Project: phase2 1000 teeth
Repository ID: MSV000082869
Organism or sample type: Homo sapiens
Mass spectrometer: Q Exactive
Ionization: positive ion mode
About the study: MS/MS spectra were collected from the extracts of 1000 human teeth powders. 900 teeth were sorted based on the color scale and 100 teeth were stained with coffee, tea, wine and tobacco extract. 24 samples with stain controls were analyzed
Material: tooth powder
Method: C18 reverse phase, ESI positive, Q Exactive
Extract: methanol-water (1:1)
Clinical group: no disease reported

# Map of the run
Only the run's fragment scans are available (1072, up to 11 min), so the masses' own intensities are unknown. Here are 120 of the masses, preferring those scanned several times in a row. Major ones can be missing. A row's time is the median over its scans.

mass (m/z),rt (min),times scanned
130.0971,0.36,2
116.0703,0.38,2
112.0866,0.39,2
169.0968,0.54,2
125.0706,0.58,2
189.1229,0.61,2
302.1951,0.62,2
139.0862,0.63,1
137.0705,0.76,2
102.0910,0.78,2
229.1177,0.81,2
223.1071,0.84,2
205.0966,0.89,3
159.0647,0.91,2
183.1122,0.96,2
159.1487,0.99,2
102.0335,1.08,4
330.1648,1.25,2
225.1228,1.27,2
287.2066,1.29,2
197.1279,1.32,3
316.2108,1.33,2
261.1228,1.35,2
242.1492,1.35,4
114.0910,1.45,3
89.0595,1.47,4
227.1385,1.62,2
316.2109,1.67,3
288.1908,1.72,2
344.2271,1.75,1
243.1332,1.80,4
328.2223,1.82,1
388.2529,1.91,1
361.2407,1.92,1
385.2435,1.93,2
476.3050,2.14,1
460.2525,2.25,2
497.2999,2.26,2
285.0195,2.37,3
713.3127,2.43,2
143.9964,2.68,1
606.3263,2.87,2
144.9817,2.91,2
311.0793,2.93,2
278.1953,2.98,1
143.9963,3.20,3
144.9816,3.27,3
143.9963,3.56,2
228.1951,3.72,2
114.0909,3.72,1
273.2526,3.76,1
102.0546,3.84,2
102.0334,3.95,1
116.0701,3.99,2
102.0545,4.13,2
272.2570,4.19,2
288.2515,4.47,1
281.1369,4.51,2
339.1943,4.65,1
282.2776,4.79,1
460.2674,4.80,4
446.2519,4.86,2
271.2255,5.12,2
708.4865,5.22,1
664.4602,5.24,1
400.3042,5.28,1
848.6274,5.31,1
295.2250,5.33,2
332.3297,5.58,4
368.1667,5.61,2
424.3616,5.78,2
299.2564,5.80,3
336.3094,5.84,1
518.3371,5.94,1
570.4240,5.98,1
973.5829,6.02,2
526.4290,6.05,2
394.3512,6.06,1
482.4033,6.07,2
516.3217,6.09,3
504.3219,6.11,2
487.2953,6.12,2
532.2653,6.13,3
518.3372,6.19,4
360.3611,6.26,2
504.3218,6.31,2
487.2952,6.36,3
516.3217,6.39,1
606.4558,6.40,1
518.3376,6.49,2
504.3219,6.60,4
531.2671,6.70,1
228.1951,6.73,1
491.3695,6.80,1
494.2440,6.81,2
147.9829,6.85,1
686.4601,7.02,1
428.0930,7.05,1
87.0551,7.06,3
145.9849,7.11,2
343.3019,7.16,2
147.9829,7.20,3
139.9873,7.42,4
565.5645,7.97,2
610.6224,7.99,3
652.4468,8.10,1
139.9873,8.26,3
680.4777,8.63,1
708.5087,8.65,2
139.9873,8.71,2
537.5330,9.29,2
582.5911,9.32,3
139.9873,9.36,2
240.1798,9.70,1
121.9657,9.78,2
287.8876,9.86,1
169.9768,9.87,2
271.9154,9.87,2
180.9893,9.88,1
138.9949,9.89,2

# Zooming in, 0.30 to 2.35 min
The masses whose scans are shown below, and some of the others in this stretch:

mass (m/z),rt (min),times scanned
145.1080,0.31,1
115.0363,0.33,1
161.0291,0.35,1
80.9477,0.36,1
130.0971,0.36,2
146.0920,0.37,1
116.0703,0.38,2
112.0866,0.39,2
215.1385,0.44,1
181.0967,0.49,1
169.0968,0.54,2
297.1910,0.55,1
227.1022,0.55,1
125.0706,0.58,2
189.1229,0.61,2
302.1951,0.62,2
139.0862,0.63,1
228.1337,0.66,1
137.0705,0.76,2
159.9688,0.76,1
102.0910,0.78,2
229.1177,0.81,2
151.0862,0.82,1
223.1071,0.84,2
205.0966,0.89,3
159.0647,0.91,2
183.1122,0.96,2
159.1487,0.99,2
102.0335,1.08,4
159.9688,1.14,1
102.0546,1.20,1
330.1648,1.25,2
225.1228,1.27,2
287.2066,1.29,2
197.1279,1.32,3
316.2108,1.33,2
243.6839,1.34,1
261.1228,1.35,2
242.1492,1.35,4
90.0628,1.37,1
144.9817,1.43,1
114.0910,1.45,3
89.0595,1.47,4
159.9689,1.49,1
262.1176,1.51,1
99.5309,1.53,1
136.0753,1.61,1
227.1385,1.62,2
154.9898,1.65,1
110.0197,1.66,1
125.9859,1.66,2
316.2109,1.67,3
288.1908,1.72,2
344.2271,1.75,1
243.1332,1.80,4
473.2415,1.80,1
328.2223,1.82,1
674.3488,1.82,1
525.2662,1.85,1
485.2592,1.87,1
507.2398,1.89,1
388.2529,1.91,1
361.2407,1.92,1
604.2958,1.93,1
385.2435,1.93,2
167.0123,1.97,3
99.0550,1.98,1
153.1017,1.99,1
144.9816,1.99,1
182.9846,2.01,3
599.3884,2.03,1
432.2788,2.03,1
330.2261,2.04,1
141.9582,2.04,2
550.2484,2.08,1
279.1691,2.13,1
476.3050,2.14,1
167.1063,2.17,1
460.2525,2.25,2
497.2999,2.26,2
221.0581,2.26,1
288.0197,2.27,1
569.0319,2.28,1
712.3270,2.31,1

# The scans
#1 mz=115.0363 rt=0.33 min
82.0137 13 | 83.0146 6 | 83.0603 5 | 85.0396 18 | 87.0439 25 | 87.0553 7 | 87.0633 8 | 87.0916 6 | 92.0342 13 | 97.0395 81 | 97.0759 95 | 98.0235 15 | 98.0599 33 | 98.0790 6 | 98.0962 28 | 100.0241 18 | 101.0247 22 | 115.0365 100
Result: Ion formula probably C3H8NaO3+.

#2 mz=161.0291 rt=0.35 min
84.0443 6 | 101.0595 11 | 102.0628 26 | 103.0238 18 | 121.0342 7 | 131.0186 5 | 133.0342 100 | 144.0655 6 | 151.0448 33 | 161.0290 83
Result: Probably not a sample metabolite as such: magnesium adduct ion, MgC4H9O5+. A better scan would help confirm this.

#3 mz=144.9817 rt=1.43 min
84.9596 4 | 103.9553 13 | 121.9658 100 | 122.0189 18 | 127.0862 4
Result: Likely inorganic or metal-containing ion.

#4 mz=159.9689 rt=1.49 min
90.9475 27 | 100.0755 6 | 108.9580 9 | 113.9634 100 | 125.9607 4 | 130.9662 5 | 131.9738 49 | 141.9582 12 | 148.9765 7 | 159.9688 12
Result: Likely inorganic or metal-containing ion.

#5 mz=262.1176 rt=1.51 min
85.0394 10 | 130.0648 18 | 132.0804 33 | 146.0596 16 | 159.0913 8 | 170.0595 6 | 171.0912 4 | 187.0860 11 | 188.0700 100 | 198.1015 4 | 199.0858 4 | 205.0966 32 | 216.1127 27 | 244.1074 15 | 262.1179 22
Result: [M+H]+ of C13H15N3O3; a weak lead is Glycyl-tryptophan, NCC(=O)NC(Cc1c[nH]c2ccccc12)C(=O)O or something close to it.
Fragment ions:
85.0394 C3H5N2O+ (loss of C10H11NO2)
130.0648 C9H8N+ (loss of C4H8N2O3)
132.0804 C9H10N+ (loss of C4H6N2O3)
146.0596 C9H8NO+ (loss of C4H8N2O2)
159.0913 C10H11N2+ (loss of C3H5NO3)
170.0595 C11H8NO+ (loss of C2H8N2O2)
171.0912 C11H11N2+ (loss of C2H5NO3)
187.0860 C11H11N2O+ (loss of C2H5NO2)
188.0700 C11H10NO2+ (loss of C2H6N2O)
198.1015 C12H12N3+ (loss of CH2O2 + H2O)
199.0858 C12H11N2O+ (loss of CH5NO2)
205.0966 C11H13N2O2+ (loss of C2H3NO)
216.1127 C12H14N3O+ (loss of CH2O2)
244.1074 C13H14N3O2+ (loss of H2O)
262.1179 C13H16N3O3+ (precursor)

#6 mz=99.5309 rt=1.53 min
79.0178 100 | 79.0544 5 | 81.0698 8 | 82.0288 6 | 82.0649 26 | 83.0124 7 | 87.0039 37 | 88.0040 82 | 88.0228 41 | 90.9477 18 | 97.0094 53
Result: No annotation.

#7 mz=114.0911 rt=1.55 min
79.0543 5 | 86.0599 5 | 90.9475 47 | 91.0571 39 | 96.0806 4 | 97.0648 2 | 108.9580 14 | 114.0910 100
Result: Ion formula C6H12NO+; adduct and structure open.

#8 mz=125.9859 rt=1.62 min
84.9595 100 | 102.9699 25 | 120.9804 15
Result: Probably not a sample metabolite as such: calcium adduct ion, CaC3H4NO2+.

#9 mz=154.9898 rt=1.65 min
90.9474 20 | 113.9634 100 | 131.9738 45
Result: Likely inorganic or metal-containing ion.

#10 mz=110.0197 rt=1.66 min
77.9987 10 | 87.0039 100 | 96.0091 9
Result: Likely inorganic or metal-containing ion.

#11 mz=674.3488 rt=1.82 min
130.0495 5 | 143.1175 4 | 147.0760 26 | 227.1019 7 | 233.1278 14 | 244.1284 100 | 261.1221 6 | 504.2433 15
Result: [M+H]+ of C32H47N7O9; a weak lead is CC(N)C(=O)NC(C(=O)N1CCCC1C(=O)NC(Cc1ccc(O)cc1)C(=O)N1CCCC1C(=O)NC(CCC(N)=O)C(=O)O)C(C)C or something close to it.
Fragment ions:
130.0495 C5H8NO3+
143.1175 C7H15N2O+
147.0760 C5H11N2O3+
227.1019 C10H15N2O4+
233.1278 C13H17N2O2+
244.1284 C10H18N3O4+
261.1221 C14H17N2O3+
504.2433 C24H34N5O7+ (loss of C8H14N2O2)

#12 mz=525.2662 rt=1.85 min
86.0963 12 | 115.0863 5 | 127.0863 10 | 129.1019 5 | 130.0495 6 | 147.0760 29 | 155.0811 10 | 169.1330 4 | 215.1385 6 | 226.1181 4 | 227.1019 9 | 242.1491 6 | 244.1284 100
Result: Ion formula probably C23H37N6O8+.
Fragment ions:
86.0963 C5H12N+
115.0863 C5H11N2O+
127.0863 C6H11N2O+
129.1019 C6H13N2O+
130.0495 C5H8NO3+
147.0760 C5H11N2O3+
155.0811 C7H11N2O2+
169.1330 C9H17N2O+
215.1385 C10H19N2O3+
226.1181 C10H16N3O3+
227.1019 C10H15N2O4+
242.1491 C11H20N3O3+
244.1284 C10H18N3O4+

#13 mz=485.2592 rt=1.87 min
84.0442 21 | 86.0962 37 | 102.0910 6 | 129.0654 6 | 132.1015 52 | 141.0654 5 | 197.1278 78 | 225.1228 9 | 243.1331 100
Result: Ion formula probably C22H37N4O8+. Likely class: Carboxylic acids and derivatives.
Fragment ions:
84.0442 C4H6NO+
86.0962 C5H12N+
102.0910 C5H12NO+
129.0654 C5H9N2O2+
132.1015 C6H14NO2+
141.0654 C6H9N2O2+
197.1278 C10H17N2O2+
225.1228 C11H17N2O3+
243.1331 C11H19N2O4+

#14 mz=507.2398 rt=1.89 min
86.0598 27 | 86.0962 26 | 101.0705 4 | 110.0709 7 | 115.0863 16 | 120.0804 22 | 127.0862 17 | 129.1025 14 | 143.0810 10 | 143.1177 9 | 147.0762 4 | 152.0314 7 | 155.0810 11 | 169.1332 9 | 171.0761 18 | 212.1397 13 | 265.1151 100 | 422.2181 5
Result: C22H36N4NaO8+; most likely C11H18N2O4 as [2M+Na]+. No structure assigned. Another ion of the same compound would help confirm this.
Fragment ions:
86.0598 C4H8NO+
86.0962 C5H12N+
101.0705 C4H9N2O+
110.0709 C5H8N3+
115.0863 C5H11N2O+
120.0804 C8H10N+
127.0862 C6H11N2O+
129.1025 C6H13N2O+
143.0810 C6H11N2O2+
143.1177 C7H15N2O+
147.0762 C5H11N2O3+
152.0314 C5H7NNaO3+
155.0810 C7H11N2O2+
169.1332 C9H17N2O+
171.0761 C7H11N2O3+
265.1151 C11H18N2NaO4+

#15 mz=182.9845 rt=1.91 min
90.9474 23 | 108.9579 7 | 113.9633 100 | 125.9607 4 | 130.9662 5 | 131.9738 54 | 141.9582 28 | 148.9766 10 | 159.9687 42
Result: Probably not a sample metabolite as such: iron adduct ion, FeC5H7N2O2+.

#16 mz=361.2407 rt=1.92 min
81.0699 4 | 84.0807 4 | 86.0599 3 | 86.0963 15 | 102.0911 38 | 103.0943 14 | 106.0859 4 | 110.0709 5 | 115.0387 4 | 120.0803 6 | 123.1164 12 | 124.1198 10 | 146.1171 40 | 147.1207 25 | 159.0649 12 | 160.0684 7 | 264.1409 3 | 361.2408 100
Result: C18H34NO6+; most likely C18H33NO6 as [M+H]+. No structure assigned. What was isolated is the M+1 isotope of that ion.

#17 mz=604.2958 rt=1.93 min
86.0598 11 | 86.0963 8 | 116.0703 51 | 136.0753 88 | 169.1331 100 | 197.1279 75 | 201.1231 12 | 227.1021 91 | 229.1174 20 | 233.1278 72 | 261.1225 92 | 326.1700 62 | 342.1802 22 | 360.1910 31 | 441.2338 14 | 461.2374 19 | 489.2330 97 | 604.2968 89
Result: Likely beta-casochemotide-1, CC(C)C(NC(=O)C1CCCN1C(=O)C(N)Cc1ccc(O)cc1)C(=O)NC(CCC(=O)O)C(=O)N1CCCC1C(=O)O or a close isomer (C29H41N5O9, [M+H]+).
Fragment ions:
86.0598 C4H8NO+
86.0963 C5H12N+
116.0703 C5H10NO2+
136.0753 C8H10NO+
169.1331 C9H17N2O+
197.1279 C10H17N2O2+
201.1231 C9H17N2O3+
227.1021 C10H15N2O4+
229.1174 C10H17N2O4+
233.1278 C13H17N2O2+
261.1225 C14H17N2O3+
326.1700 C15H24N3O5+
342.1802 C19H24N3O3+
360.1910 C19H26N3O4+
441.2338 C20H33N4O7+ (loss of C9H9NO2)
461.2374 C23H33N4O6+ (loss of C6H9NO3)
489.2330 C24H33N4O7+ (loss of C5H9NO2)
604.2968 C29H42N5O9+ (precursor)

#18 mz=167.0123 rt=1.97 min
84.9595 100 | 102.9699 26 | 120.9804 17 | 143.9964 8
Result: Likely inorganic or metal-containing ion.

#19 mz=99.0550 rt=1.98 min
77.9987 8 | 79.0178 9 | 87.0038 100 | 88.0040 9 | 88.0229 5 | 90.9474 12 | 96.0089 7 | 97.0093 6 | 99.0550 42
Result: Ion formula C4H7N2O+; adduct and structure open. A better scan would help confirm this. Much of the strong signal is not assigned to this ion.

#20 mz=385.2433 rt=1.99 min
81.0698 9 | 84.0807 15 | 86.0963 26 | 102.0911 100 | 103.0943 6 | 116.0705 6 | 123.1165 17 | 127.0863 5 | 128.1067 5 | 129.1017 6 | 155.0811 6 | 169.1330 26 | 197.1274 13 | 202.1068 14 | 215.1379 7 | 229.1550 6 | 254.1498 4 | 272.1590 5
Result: Ion formula probably C18H33N4O5+. A better scan would help confirm this.
Fragment ions:
81.0698 C6H9+
84.0807 C5H10N+
86.0963 C5H12N+
102.0911 C5H12NO+
116.0705 C5H10NO2+
123.1165 C9H15+
127.0863 C6H11N2O+
128.1067 C7H14NO+
129.1017 C6H13N2O+
155.0811 C7H11N2O2+
169.1330 C9H17N2O+
197.1274 C10H17N2O2+ (loss of C8H16N2O3)
202.1068 C9H16NO4+ (loss of C9H17N3O)
215.1379 C10H19N2O3+ (loss of C8H14N2O2)
229.1550 C11H21N2O3+ (loss of C7H12N2O2)
254.1498 C12H20N3O3+ (loss of C6H13NO2)
272.1590 C12H22N3O4+ (loss of C6H11NO)

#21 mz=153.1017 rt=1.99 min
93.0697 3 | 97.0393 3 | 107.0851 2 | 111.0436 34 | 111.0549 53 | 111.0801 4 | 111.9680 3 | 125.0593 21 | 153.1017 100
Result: Ion formula C8H13N2O+; adduct and structure open.

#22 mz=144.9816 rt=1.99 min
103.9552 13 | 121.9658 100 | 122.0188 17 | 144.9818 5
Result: Likely inorganic or metal-containing ion.

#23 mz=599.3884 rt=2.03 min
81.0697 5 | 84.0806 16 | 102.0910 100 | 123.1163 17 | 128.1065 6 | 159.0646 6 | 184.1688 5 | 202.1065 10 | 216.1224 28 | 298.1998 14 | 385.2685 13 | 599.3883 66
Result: Ranked ion formulas (unconfirmed): C31H55N2O9+ 0.30. Low-mass fragments fit 123.1163 C9H15+, 84.0806 C5H10N+, 81.0697 C6H9+. Often a marker: 84.0806 (lysine or pipecolate immonium); isomers are possible.

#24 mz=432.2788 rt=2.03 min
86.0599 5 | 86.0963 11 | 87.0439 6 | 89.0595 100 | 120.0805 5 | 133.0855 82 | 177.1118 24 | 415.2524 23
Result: [M+NH4]+ of C18H38O10, probably Nonaethylene glycol, OCCOCCOCCOCCOCCOCCOCCOCCOCCO. Likely class: Organooxygen compounds.
Fragment ions:
87.0439 C4H7O2+
89.0595 C4H9O2+ (*CCOCCO)
133.0855 C6H13O3+ (*CCOCCOCCO)
177.1118 C8H17O4+ (*CCOCCOCCOCCO)
415.2524 C18H39O10+ (loss of NH3)
Candidates for C18H38O10 [M+NH4]+, with the chance of each:
Nonaethylene glycol, OCCOCCOCCOCCOCCOCCOCCOCCOCCO, p=0.87
none of these, p=0.13

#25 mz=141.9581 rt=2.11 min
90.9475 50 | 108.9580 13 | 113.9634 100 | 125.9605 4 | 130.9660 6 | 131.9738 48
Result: Likely inorganic or metal-containing ion.

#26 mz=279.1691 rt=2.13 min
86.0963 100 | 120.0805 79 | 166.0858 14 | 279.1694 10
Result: [M+H]+ of C15H22N2O3; a weak lead is H-Leu-Phe-OH, CC(C)CC(N)C(=O)NC(Cc1ccccc1)C(=O)O or something close to it.
Fragment ions:
86.0963 C5H12N+ (loss of C10H11NO3)
120.0805 C8H10N+ (loss of C7H13NO3)
166.0858 C9H12NO2+ (loss of C6H11NO)
279.1694 C15H23N2O3+ (precursor)

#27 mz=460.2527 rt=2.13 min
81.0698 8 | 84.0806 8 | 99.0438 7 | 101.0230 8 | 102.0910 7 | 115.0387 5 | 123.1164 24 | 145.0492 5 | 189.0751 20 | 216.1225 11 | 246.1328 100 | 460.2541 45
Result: C22H38NO9+; most likely C22H37NO9 as [M+H]+. No structure assigned.
Fragment ions:
81.0698 C6H9+
84.0806 C5H10N+
99.0438 C5H7O2+
101.0230 C4H5O3+
102.0910 C5H12NO+
115.0387 C5H7O3+
123.1164 C9H15+
145.0492 C6H9O4+
189.0751 C8H13O5+
216.1225 C10H18NO4+
246.1328 C11H20NO5+
460.2541 C22H38NO9+ (precursor)
Candidates for C22H37NO9 [M+H]+, with the chance of each:
COC(=O)CCC(=O)OC1CC(C)(C)N(CCOC(=O)CCC(=O)OCCO)C(C)(C)C1 (in silico), p=0.20
none of these, p=0.80

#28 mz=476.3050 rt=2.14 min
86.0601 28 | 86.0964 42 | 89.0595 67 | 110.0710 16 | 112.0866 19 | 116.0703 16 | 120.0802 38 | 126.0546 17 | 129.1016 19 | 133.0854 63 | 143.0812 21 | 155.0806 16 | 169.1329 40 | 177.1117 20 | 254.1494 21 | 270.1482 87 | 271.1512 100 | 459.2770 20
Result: Ion formula probably C20H46NO11+. A better scan would help confirm this.

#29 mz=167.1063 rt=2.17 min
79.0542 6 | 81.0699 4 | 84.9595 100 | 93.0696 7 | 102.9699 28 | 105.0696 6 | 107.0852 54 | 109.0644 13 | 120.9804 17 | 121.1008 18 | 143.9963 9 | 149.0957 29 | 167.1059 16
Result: Ion formula C10H15O2+; adduct and structure open. May be an in-source fragment.

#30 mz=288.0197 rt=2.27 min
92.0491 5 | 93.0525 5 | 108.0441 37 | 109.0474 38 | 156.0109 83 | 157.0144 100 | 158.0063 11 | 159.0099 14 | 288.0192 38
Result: Ion formula C10H11ClN3O3S+; adduct and structure open.
Fragment ions:
92.0491 C6H6N+ (loss of C4H5ClN2O3S)
108.0441 C6H6NO+ (loss of C4H5ClN2O2S)
156.0109 C6H6NO2S+ (loss of C4H5ClN2O)
159.0099 C6H7O3S+ (loss of C4H4ClN3)
288.0192 C10H11ClN3O3S+ (precursor)

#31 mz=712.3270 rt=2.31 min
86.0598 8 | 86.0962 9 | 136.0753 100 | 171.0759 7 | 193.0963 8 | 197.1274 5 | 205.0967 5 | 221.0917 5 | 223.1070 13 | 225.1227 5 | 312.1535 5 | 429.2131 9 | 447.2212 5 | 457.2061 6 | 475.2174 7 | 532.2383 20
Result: C34H46N7O10+; most likely C34H45N7O10 as [M+H]+. No structure assigned.
Fragment ions:
86.0598 C4H8NO+
86.0962 C5H12N+
136.0753 C8H10NO+
171.0759 C7H11N2O3+
193.0963 C10H13N2O2+
197.1274 C10H17N2O2+
205.0967 C11H13N2O2+
221.0917 C11H13N2O3+
223.1070 C11H15N2O3+
225.1227 C11H17N2O3+
312.1535 C14H22N3O5+
429.2131 C22H29N4O5+
475.2174 C23H31N4O7+
532.2383 C25H34N5O8+ (loss of C9H12N2O2)
Candidates for C34H45N7O10 [M+H]+, with the chance of each:
CC(C)CC(NC(=O)C1CCC(=O)N1)C(=O)NC(CO)C(=O)NC(Cc1ccc(O)cc1)C(=O)NCC(=O)NC(Cc1ccc(O)cc1)C(N)=O (in silico), p=0.11
CCC(C)C(NC(=O)C1CCC(=O)N1)C(=O)NC(CO)C(=O)NC(Cc1ccc(O)cc1)C(=O)NCC(=O)NC(Cc1ccc(O)cc1)C(N)=O (in silico), p=0.03
none of these, p=0.86

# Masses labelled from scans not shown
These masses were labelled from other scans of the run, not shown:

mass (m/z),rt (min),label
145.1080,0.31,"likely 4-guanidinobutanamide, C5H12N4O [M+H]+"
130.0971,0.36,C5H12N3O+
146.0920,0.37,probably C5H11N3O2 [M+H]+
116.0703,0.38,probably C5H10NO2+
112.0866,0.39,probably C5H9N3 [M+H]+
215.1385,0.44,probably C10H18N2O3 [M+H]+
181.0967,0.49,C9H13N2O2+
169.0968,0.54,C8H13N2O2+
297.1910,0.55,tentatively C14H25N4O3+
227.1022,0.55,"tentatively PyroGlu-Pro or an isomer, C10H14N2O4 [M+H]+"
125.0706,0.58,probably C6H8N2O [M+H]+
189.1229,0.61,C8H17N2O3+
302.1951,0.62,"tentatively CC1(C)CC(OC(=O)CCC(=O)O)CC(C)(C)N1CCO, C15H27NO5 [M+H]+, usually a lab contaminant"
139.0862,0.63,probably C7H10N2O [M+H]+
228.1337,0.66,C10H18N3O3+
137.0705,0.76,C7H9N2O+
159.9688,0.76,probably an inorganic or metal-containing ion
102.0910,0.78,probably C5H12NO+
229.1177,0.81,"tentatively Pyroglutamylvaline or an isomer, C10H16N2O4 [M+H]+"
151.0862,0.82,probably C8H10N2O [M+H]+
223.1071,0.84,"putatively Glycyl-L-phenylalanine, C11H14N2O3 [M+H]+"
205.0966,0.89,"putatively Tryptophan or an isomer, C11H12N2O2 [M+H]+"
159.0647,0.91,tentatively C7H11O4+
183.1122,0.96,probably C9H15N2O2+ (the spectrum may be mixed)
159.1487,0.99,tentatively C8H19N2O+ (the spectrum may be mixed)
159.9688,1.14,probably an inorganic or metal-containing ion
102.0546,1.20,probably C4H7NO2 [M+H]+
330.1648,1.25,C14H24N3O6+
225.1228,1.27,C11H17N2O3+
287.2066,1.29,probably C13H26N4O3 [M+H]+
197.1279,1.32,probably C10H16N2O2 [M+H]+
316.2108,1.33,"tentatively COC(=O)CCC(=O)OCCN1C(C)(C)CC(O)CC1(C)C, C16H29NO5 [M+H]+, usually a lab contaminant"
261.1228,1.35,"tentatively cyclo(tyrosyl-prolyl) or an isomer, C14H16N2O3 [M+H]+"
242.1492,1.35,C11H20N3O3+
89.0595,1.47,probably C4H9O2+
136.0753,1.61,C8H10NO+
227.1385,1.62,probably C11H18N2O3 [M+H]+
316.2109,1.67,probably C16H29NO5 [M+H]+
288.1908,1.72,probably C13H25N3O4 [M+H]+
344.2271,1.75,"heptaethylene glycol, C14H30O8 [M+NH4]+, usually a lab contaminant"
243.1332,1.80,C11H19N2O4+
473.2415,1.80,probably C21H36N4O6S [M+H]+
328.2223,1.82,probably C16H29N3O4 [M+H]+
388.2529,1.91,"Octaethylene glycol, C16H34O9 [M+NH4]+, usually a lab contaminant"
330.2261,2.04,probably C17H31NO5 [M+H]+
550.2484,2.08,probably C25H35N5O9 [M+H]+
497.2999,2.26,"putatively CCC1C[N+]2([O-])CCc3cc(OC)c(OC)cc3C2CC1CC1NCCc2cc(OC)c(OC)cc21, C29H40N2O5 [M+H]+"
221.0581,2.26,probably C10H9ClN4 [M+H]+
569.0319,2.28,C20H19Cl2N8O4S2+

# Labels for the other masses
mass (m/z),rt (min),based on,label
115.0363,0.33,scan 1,tentatively C3H8NaO3+
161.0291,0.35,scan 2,probably a magnesium adduct ion
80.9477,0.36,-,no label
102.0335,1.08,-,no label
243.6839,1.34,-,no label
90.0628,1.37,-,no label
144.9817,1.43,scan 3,probably an inorganic or metal-containing ion
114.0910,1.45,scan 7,probably C6H12NO+
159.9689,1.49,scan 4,probably an inorganic or metal-containing ion
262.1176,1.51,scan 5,"tentatively Glycyl-tryptophan or an isomer, C13H15N3O3 [M+H]+"
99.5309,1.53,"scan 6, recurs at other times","no label (perhaps background, or a peak's tail)"
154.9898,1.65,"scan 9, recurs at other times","probably an inorganic or metal-containing ion (perhaps background, or a peak's tail)"
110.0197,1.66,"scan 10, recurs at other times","probably an inorganic or metal-containing ion (perhaps background, or a peak's tail)"
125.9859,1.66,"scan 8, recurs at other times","probably a calcium adduct ion (perhaps background, or a peak's tail)"
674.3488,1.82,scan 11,"tentatively CC(N)C(=O)NC(C(=O)N1CCCC1C(=O)NC(Cc1ccc(O)cc1)C(=O)N1CCCC1C(=O)NC(CCC(N)=O)C(=O)O)C(C)C or an isomer, C32H47N7O9 [M+H]+"
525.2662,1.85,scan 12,tentatively C23H37N6O8+
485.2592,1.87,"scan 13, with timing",probably [2M+H]+ of the molecule that gives 507.2398 (C11H18N2O4)
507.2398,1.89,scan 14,probably C11H18N2O4 [2M+Na]+
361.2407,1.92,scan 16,perhaps an isotope peak of C18H34NO6+
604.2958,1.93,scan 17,"likely beta-casochemotide-1 or an isomer, C29H41N5O9 [M+H]+"
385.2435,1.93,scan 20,tentatively C18H33N4O5+
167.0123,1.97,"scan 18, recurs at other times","probably an inorganic or metal-containing ion (perhaps background, or a peak's tail)"
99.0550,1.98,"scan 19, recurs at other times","probably C4H7N2O+ (the spectrum may be mixed) (perhaps background, or a peak's tail)"
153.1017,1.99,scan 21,probably C8H13N2O+
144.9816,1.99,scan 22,probably an inorganic or metal-containing ion
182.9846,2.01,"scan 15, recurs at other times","probably an iron adduct ion (perhaps background, or a peak's tail)"
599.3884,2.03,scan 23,no label
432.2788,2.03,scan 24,"likely Nonaethylene glycol, C18H38O10 [M+NH4]+, usually a lab contaminant"
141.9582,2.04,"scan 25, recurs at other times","probably an inorganic or metal-containing ion (perhaps background, or a peak's tail)"
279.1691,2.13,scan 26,"tentatively H-Leu-Phe-OH or an isomer, C15H22N2O3 [M+H]+"
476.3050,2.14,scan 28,"tentatively C20H46NO11+, in a PEG-type series, so probably a contaminant"
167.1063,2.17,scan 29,probably C10H15O2+
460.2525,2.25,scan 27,probably C22H37NO9 [M+H]+
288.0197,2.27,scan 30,C10H11ClN3O3S+
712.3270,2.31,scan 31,probably C34H45N7O10 [M+H]+

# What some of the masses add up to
- At 1.89 min, 2 masses probably come from one molecule, C11H18N2O4: 507.2398 [2M+Na]+ and 485.2592 [2M+H]+.